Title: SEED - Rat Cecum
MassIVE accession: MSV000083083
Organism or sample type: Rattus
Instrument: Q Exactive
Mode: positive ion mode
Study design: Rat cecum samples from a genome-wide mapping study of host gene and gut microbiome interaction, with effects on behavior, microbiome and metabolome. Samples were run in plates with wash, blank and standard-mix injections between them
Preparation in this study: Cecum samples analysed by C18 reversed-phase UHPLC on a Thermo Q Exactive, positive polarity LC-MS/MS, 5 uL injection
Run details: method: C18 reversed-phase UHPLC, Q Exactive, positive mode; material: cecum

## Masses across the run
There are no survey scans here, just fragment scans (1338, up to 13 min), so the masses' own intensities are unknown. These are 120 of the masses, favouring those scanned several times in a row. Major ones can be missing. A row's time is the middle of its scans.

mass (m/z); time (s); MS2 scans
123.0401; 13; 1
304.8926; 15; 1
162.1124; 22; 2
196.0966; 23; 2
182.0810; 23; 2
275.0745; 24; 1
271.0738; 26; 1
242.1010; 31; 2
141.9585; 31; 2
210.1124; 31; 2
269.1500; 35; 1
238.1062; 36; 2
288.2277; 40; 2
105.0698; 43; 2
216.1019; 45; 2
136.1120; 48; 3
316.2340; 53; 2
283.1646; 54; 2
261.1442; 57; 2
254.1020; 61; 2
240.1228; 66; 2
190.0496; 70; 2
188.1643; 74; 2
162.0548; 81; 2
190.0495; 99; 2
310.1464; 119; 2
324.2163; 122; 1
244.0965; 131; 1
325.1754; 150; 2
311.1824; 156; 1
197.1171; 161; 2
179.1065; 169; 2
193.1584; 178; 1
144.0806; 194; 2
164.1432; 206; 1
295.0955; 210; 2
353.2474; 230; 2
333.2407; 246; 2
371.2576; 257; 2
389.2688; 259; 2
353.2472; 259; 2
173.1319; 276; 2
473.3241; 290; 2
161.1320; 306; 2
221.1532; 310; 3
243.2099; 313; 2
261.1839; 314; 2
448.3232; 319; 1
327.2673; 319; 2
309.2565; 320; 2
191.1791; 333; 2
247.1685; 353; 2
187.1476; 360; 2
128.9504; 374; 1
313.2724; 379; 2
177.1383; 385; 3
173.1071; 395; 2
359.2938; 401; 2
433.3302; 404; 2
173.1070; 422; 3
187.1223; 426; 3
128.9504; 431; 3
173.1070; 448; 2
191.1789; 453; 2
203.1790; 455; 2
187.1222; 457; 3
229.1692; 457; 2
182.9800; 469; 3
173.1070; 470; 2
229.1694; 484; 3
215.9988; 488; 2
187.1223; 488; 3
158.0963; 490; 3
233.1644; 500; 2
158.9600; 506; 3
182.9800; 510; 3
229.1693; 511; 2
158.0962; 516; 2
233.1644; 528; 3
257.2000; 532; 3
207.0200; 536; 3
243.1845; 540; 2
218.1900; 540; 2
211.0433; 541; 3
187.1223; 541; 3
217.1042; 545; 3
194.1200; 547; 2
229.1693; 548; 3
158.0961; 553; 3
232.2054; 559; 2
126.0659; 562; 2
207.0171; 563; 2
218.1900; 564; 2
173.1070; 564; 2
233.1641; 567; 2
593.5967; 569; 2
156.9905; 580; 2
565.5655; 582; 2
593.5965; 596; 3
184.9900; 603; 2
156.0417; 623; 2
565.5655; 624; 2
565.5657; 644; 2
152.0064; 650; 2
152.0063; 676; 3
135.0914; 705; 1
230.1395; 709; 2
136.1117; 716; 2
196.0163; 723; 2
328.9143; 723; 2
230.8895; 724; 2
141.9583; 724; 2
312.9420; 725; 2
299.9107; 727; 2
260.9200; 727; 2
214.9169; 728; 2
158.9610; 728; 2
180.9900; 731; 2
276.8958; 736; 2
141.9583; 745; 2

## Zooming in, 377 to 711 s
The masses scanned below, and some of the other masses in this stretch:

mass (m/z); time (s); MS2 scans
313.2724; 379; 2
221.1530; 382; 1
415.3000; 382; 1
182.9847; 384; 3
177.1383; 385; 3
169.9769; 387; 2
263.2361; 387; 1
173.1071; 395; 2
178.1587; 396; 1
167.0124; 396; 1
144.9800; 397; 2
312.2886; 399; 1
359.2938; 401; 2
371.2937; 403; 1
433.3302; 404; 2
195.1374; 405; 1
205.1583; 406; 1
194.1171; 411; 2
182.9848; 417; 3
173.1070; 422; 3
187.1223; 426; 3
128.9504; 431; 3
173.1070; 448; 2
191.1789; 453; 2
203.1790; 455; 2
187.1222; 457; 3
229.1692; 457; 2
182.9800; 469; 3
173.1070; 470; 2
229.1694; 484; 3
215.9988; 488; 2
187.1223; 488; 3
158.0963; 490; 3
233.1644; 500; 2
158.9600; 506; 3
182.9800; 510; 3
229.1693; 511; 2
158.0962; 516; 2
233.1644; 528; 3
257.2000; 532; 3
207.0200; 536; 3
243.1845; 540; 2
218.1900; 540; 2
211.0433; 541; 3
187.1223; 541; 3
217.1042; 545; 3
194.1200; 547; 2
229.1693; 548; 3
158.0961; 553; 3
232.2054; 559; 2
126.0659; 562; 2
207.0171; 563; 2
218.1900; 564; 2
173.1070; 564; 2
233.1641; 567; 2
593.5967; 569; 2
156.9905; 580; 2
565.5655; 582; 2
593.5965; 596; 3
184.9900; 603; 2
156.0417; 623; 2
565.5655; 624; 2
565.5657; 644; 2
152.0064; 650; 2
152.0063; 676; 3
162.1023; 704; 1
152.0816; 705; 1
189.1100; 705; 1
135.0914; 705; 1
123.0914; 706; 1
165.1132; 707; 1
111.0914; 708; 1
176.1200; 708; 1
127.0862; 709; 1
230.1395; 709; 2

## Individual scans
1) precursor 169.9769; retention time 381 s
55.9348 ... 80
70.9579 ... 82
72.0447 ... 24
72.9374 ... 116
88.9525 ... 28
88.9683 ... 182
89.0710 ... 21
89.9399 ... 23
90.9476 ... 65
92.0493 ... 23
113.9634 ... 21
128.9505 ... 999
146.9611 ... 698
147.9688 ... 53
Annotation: Likely inorganic or metal-containing ion.

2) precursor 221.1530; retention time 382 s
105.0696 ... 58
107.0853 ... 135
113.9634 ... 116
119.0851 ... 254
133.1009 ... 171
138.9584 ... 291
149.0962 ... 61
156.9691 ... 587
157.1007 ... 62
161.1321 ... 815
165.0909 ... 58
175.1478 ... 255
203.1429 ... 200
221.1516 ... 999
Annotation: Precursor loses H2O to 203.1429, CH2O2 to 175.1478, C2H4O2 to 161.1321. Low-mass fragments fit 161.1321 C12H17+, 149.0962 C10H13O+, 133.1009 C10H13+, 119.0851 C9H11+, 107.0853 C8H11+, 105.0696 C8H9+. No confident formula. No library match.

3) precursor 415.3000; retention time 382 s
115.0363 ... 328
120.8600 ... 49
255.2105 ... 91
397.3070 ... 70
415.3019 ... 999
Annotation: Tentative composition C21H44NaO6+. A better scan would help confirm this.
Fragment ions: 115.0363 C3H8NaO3+; 415.3019 C21H44NaO6+ (precursor)

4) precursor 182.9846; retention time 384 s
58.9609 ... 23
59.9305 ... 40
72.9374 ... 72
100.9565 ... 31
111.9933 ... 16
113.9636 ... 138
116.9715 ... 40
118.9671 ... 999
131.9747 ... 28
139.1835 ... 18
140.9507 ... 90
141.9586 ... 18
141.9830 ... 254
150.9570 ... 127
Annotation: Likely inorganic or metal-containing ion.

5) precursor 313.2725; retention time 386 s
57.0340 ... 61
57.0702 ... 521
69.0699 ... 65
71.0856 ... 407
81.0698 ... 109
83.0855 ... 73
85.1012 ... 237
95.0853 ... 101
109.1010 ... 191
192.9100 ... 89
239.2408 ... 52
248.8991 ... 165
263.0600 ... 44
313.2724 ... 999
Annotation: Probably MG 16:0, C19H38O4, as [M+H-H2O]+.
Fragment ions: 57.0340 C3H5O+; 57.0702 C4H9+; 69.0699 C5H9+; 71.0856 C5H11+; 81.0698 C6H9+; 83.0855 C6H11+; 85.1012 C6H13+; 95.0853 C7H11+; 109.1010 C8H13+; 313.2724 C19H37O3+ (precursor)

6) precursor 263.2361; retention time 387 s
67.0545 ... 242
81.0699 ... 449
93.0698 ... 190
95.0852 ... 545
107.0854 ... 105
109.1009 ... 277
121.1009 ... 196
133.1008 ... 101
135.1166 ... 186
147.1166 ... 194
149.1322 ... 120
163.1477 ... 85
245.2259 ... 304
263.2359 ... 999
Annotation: The ion is C18H31O+. Class: Fatty Acyls.
Fragment ions: 67.0545 C5H7+; 81.0699 C6H9+; 93.0698 C7H9+; 95.0852 C7H11+; 107.0854 C8H11+; 109.1009 C8H13+; 121.1009 C9H13+; 133.1008 C10H13+; 135.1166 C10H15+; 147.1166 C11H15+; 149.1322 C11H17+; 163.1477 C12H19+; 245.2259 C18H29+ (loss of H2O); 263.2359 C18H31O+ (precursor)

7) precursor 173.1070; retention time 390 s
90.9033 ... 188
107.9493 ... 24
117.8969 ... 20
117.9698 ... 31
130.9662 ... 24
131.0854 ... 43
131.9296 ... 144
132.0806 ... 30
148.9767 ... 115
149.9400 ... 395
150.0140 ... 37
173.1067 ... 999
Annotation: Likely inorganic or metal-containing ion.

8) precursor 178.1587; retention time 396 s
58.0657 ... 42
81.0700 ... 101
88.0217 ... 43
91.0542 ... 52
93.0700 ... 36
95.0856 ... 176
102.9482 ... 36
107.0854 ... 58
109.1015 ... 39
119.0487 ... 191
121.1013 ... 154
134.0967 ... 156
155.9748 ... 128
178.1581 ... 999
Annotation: Tentative composition C12H20N+.
Fragment ions: 58.0657 C3H8N+; 81.0700 C6H9+ (loss of C6H11N); 91.0542 C7H7+ (loss of C5H13N); 93.0700 C7H9+ (loss of C5H11N); 95.0856 C7H11+ (loss of C5H9N); 107.0854 C8H11+ (loss of C4H9N); 109.1015 C8H13+ (loss of C4H7N); 121.1013 C9H13+ (loss of C3H7N); 134.0967 C9H12N+ (loss of C3H8); 178.1581 C12H20N+ (precursor)

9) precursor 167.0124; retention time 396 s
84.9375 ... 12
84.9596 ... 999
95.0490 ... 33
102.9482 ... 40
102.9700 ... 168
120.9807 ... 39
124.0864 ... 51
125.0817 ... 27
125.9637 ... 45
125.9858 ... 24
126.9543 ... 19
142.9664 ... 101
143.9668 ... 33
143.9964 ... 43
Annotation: Likely inorganic or metal-containing ion.

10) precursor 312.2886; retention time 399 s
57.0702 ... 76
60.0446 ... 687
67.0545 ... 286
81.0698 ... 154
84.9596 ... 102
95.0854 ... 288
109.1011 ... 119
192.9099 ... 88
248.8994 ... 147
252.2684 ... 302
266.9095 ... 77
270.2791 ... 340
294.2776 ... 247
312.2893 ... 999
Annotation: A weak lead: Cer 19:0;O2, C19H39NO3, [M+H-H2O]+.
Fragment ions: 57.0702 C4H9+; 60.0446 C2H6NO+; 67.0545 C5H7+; 81.0698 C6H9+; 95.0854 C7H11+; 109.1011 C8H13+; 252.2684 C17H34N+ (loss of C2H4O2); 270.2791 C17H36NO+ (loss of C2H2O); 294.2776 C19H36NO+ (loss of H2O); 312.2893 C19H38NO2+ (precursor)

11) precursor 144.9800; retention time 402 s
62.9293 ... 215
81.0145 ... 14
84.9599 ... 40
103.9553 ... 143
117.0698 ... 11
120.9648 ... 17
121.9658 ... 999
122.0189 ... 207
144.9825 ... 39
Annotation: Likely inorganic or metal-containing ion.

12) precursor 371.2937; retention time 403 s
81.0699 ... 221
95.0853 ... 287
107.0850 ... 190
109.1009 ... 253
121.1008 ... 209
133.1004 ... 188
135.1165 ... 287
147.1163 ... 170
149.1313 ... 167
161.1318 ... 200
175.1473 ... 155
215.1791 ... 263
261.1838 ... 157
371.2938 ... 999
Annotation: Likely Methyl Deoxycholate, COC(=O)CCC(C)C1CCC2C3CCC4CC(O)CCC4(C)C3CC(O)C12C or a close isomer (C25H42O4, [M+H-2H2O]+). Class: Steroids and steroid derivatives.
Structure candidates, most likely first: 0.24 Methyl Deoxycholate, COC(=O)CCC(C)C1CCC2C3CCC4CC(O)CCC4(C)C3CC(O)C12C as [M+H-2H2O]+; 0.06 COC(=O)CCC(C)C1CCC2C3C(O)CC4CC(O)CCC4(C)C3CCC12C as [M+H-2H2O]+; 0.05 COC(=O)CCC(C)C1CCC2C3CCC4C=CCCC4(C)C3CC(O)C12C as [M+H-H2O]+; 0.05 COC(=O)CCC(C)C1CCC2C3CCC4CC(O)CCC4(C)C3C(O)CC12C as [M+H-2H2O]+; 0.03 CC(CCC(=O)O)C1(C)CCC2C3C(O)CC4CC(O)CCC4(C)C3CCC21C as [M+H-2H2O]+; 0.57 other
Fragment ions: 81.0699 C6H9+; 95.0853 C7H11+; 107.0850 C8H11+; 109.1009 C8H13+; 121.1008 C9H13+; 133.1004 C10H13+; 135.1165 C10H15+; 147.1163 C11H15+; 149.1313 C11H17+; 161.1318 C12H17+; 175.1473 C13H19+; 215.1791 C16H23+; 261.1838 C17H25O2+; 371.2938 C25H39O2+ (precursor)

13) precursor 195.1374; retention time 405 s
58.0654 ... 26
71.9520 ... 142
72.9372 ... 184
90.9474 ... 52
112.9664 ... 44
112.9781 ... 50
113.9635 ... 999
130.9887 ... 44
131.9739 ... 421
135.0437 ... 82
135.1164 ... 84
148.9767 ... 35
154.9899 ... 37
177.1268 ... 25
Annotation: Ion C12H19O2+, likely [M+H]+ of C12H18O2; structure open. Some main peaks are unassigned, so the spectrum may be mixed.

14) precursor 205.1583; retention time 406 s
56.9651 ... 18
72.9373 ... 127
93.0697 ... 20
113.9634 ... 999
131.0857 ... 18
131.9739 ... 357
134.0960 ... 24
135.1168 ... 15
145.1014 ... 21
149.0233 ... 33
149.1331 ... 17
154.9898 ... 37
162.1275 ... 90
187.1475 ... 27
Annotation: The ion is C14H21O+. A better scan would help confirm this. Some main peaks are unassigned, so the spectrum may be mixed.

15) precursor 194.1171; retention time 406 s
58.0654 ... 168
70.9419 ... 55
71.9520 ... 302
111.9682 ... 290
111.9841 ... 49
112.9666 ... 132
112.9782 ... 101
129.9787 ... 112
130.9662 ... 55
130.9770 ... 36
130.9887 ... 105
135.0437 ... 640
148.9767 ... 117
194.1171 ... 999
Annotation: Ion C11H16NO2+, likely [M]+ of C11H16NO2; structure open.

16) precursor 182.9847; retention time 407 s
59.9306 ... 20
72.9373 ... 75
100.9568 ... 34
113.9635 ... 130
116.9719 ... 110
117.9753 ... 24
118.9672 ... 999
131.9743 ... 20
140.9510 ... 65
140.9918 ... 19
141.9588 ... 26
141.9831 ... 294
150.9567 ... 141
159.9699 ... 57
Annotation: Likely inorganic or metal-containing ion.

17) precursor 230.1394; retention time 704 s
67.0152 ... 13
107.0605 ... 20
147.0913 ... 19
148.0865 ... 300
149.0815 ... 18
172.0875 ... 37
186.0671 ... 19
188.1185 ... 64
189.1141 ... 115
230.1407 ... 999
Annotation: The ion is C12H16N5+.
Fragment ions: 107.0605 C6H7N2+; 147.0913 C9H11N2+ (loss of C3H5N3); 148.0865 C8H10N3+ (loss of C4H6N2); 149.0815 C7H9N4+ (loss of C5H7N); 172.0875 C10H10N3+ (loss of C2H6N2); 188.1185 C11H14N3+ (loss of CH2N2); 230.1407 C12H16N5+ (precursor)

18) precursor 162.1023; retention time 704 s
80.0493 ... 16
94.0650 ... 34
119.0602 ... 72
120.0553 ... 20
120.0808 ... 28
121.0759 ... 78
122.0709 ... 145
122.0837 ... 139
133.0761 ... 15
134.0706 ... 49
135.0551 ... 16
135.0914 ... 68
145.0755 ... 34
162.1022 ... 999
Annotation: The ion is C9H12N3+.
Fragment ions: 80.0493 C5H6N+ (loss of C4H6N2); 94.0650 C6H8N+ (loss of C3H4N2); 119.0602 C7H7N2+ (loss of C2H5N); 120.0553 C6H6N3+ (loss of C3H6); 120.0808 C8H10N+ (loss of CH2N2); 121.0759 C7H9N2+ (loss of C2H3N); 122.0709 C6H8N3+ (loss of C3H4); 122.0837 C7H10N2+•; 133.0761 C8H9N2+ (loss of CH3N); 134.0706 C7H8N3+ (loss of C2H4); 135.0914 C8H11N2+ (loss of HCN); 145.0755 C9H9N2+ (loss of NH3); 162.1022 C9H12N3+ (precursor)

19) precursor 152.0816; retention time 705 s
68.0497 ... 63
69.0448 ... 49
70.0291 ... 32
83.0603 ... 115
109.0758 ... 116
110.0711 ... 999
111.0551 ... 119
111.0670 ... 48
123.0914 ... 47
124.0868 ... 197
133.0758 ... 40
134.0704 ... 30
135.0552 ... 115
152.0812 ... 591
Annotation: The ion is C7H10N3O+.
Fragment ions: 68.0497 C4H6N+ (loss of C3H4N2O); 69.0448 C3H5N2+ (loss of C4H5NO); 83.0603 C4H7N2+ (loss of C3H3NO); 109.0758 C6H9N2+ (loss of HNCO); 110.0711 C5H8N3+ (loss of C2H2O); 111.0551 C5H7N2O+ (loss of C2H3N); 124.0868 C6H10N3+ (loss of CO); 135.0552 C7H7N2O+ (loss of NH3); 152.0812 C7H10N3O+ (precursor)

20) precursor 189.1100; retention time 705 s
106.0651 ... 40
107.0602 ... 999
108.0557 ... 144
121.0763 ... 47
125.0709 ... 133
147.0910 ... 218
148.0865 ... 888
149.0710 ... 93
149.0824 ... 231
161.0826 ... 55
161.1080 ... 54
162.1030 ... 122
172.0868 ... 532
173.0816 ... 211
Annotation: The ion is C10H13N4+.
Fragment ions: 106.0651 C7H8N+ (loss of C3H5N3); 107.0602 C6H7N2+ (loss of C4H6N2); 108.0557 C5H6N3+ (loss of C5H7N); 121.0763 C7H9N2+ (loss of C3H4N2); 147.0910 C9H11N2+ (loss of CH2N2); 148.0865 C8H10N3+ (loss of C2H3N); 149.0824 C7H9N4+ (loss of C3H4); 161.0826 C8H9N4+ (loss of C2H4); 162.1030 C9H12N3+ (loss of HCN); 172.0868 C10H10N3+ (loss of NH3); 173.0816 C9H9N4+ (loss of CH4)

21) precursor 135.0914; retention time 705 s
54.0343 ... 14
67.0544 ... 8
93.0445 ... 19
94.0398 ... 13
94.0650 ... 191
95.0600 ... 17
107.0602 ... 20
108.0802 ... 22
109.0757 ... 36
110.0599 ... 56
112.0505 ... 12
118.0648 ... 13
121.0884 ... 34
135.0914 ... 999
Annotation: The ion is C8H11N2+.
Fragment ions: 54.0343 C3H4N+ (loss of C5H7N); 67.0544 C5H7+ (loss of C3H4N2); 93.0445 C5H5N2+ (loss of C3H6); 94.0650 C6H8N+ (loss of C2H3N); 95.0600 C5H7N2+ (loss of C3H4); 107.0602 C6H7N2+ (loss of C2H4); 108.0802 C7H10N+ (loss of HCN); 109.0757 C6H9N2+ (loss of C2H2); 118.0648 C8H8N+ (loss of NH3); 135.0914 C8H11N2+ (precursor)

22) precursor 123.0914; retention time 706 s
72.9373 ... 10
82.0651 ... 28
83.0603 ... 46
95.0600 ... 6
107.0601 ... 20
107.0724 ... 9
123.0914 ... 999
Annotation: The ion is C7H11N2+.
Fragment ions: 82.0651 C5H8N+ (loss of C2H3N); 83.0603 C4H7N2+ (loss of C3H4); 95.0600 C5H7N2+ (loss of C2H4); 107.0601 C6H7N2+ (loss of CH4); 107.0724 C7H9N+•; 123.0914 C7H11N2+ (precursor)

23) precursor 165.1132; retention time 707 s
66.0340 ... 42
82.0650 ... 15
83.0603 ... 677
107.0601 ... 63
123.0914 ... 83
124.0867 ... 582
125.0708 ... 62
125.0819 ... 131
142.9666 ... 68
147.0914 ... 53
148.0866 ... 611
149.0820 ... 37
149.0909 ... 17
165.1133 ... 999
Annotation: The ion is C8H13N4+.
Fragment ions: 66.0340 C4H4N+ (loss of C4H9N3); 83.0603 C4H7N2+ (loss of C4H6N2); 107.0601 C6H7N2+ (loss of C2H6N2); 123.0914 C7H11N2+ (loss of CH2N2); 124.0867 C6H10N3+ (loss of C2H3N); 125.0819 C5H9N4+ (loss of C3H4); 148.0866 C8H10N3+ (loss of NH3); 149.0820 C7H9N4+ (loss of CH4); 165.1133 C8H13N4+ (precursor)

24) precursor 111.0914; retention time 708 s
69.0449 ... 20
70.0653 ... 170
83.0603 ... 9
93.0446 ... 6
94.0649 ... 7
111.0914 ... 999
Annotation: The ion is C6H11N2+.
Fragment ions: 69.0449 C3H5N2+ (loss of C3H6); 70.0653 C4H8N+ (loss of C2H3N); 83.0603 C4H7N2+ (loss of C2H4); 111.0914 C6H11N2+ (precursor)

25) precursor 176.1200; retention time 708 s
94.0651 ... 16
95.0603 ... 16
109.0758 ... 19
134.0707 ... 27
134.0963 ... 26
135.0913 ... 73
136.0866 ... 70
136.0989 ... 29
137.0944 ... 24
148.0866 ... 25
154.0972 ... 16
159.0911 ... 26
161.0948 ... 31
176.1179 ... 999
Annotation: The ion is C10H14N3+.
Fragment ions: 94.0651 C6H8N+ (loss of C4H6N2); 95.0603 C5H7N2+ (loss of C5H7N); 109.0758 C6H9N2+ (loss of C4H5N); 134.0707 C7H8N3+ (loss of C3H6); 134.0963 C9H12N+ (loss of CH2N2); 135.0913 C8H11N2+ (loss of C2H3N); 136.0866 C7H10N3+ (loss of C3H4); 136.0989 C8H12N2+•; 137.0944 C7H11N3+•; 148.0866 C8H10N3+ (loss of C2H4); 159.0911 C10H11N2+ (loss of NH3); 161.0948 C9H11N3+•; 176.1179 C10H14N3+ (precursor)

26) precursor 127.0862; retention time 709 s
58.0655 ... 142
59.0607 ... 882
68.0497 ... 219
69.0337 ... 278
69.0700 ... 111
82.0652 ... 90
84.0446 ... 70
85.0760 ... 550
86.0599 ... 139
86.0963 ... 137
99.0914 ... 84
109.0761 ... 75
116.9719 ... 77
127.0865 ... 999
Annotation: The ion is C6H11N2O+.
Fragment ions: 58.0655 C3H8N+ (loss of C3H3NO); 59.0607 C2H7N2+ (loss of C4H4O); 68.0497 C4H6N+ (loss of C2H5NO); 69.0337 C4H5O+ (loss of C2H6N2); 69.0700 C5H9+ (loss of CH2N2O); 82.0652 C5H8N+ (loss of CH3NO); 84.0446 C4H6NO+ (loss of C2H5N); 85.0760 C4H9N2+ (loss of C2H2O); 86.0599 C4H8NO+ (loss of C2H3N); 99.0914 C5H11N2+ (loss of CO); 109.0761 C6H9N2+ (loss of H2O); 127.0865 C6H11N2O+ (precursor)

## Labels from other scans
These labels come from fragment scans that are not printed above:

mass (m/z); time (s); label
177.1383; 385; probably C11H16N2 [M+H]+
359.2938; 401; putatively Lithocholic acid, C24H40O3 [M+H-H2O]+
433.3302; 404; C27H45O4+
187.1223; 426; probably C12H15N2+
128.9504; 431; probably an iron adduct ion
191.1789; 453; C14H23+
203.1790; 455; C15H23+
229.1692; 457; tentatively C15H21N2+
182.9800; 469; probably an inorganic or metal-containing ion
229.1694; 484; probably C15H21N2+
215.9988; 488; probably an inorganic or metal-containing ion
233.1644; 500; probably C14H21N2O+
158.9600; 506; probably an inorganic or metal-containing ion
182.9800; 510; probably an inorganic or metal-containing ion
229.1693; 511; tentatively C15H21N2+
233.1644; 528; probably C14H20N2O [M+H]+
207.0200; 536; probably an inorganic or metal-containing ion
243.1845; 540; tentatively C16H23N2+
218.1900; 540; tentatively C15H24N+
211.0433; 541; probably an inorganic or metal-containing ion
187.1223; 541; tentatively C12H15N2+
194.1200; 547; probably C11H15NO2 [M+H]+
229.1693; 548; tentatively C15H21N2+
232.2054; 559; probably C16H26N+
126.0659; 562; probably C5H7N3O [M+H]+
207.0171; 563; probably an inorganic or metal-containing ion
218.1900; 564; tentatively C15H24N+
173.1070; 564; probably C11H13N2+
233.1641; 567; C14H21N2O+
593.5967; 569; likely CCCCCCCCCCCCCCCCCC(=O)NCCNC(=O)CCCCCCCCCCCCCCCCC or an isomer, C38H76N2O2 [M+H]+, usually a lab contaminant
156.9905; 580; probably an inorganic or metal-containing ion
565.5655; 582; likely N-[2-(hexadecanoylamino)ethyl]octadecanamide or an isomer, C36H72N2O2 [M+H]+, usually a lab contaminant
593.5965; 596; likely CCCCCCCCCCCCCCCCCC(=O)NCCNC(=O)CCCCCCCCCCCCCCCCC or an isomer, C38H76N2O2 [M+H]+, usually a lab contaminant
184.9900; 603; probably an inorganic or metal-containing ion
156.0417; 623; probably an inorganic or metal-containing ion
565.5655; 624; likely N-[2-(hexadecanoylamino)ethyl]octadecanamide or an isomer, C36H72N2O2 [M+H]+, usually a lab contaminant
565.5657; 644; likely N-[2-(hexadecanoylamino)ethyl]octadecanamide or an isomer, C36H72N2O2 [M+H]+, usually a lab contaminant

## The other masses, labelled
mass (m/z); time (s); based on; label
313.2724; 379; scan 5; likely MG 16:0, C19H38O4 [M+H-H2O]+
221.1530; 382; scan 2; unknown
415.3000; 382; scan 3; tentatively C21H44NaO6+
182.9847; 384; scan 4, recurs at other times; probably an inorganic or metal-containing ion (perhaps background, or a peak's tail)
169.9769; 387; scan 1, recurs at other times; probably an inorganic or metal-containing ion (perhaps background, or a peak's tail)
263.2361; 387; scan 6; C18H31O+
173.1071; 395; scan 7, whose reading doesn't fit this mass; unknown
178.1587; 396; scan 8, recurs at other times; tentatively C12H20N+ (perhaps background, or a peak's tail)
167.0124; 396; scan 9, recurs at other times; probably an inorganic or metal-containing ion (perhaps background, or a peak's tail)
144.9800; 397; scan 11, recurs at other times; probably an inorganic or metal-containing ion (perhaps background, or a peak's tail)
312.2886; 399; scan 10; tentatively Cer 19:0;O2, C19H39NO3 [M+H-H2O]+
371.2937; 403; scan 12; likely Methyl Deoxycholate or an isomer, C25H42O4 [M+H-2H2O]+
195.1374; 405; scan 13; probably C12H18O2 [M+H]+ (the spectrum may be mixed)
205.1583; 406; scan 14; probably C14H21O+ (the spectrum may be mixed)
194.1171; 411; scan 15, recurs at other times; probably C11H16NO2 [M]+ (perhaps background, or a peak's tail)
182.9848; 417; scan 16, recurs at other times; probably an inorganic or metal-containing ion (perhaps background, or a peak's tail)
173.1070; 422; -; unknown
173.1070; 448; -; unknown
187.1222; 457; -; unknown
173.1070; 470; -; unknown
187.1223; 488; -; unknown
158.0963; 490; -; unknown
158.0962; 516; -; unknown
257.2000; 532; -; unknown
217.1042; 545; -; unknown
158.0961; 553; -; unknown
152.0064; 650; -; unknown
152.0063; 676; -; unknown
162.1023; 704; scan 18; C9H12N3+
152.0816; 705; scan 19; C7H10N3O+
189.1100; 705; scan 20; C10H13N4+
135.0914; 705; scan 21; C8H11N2+
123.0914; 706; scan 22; C7H11N2+
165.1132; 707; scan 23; C8H13N4+
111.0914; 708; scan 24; C6H11N2+
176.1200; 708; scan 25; C10H14N3+
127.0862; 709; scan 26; C6H11N2O+
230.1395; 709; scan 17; C12H16N5+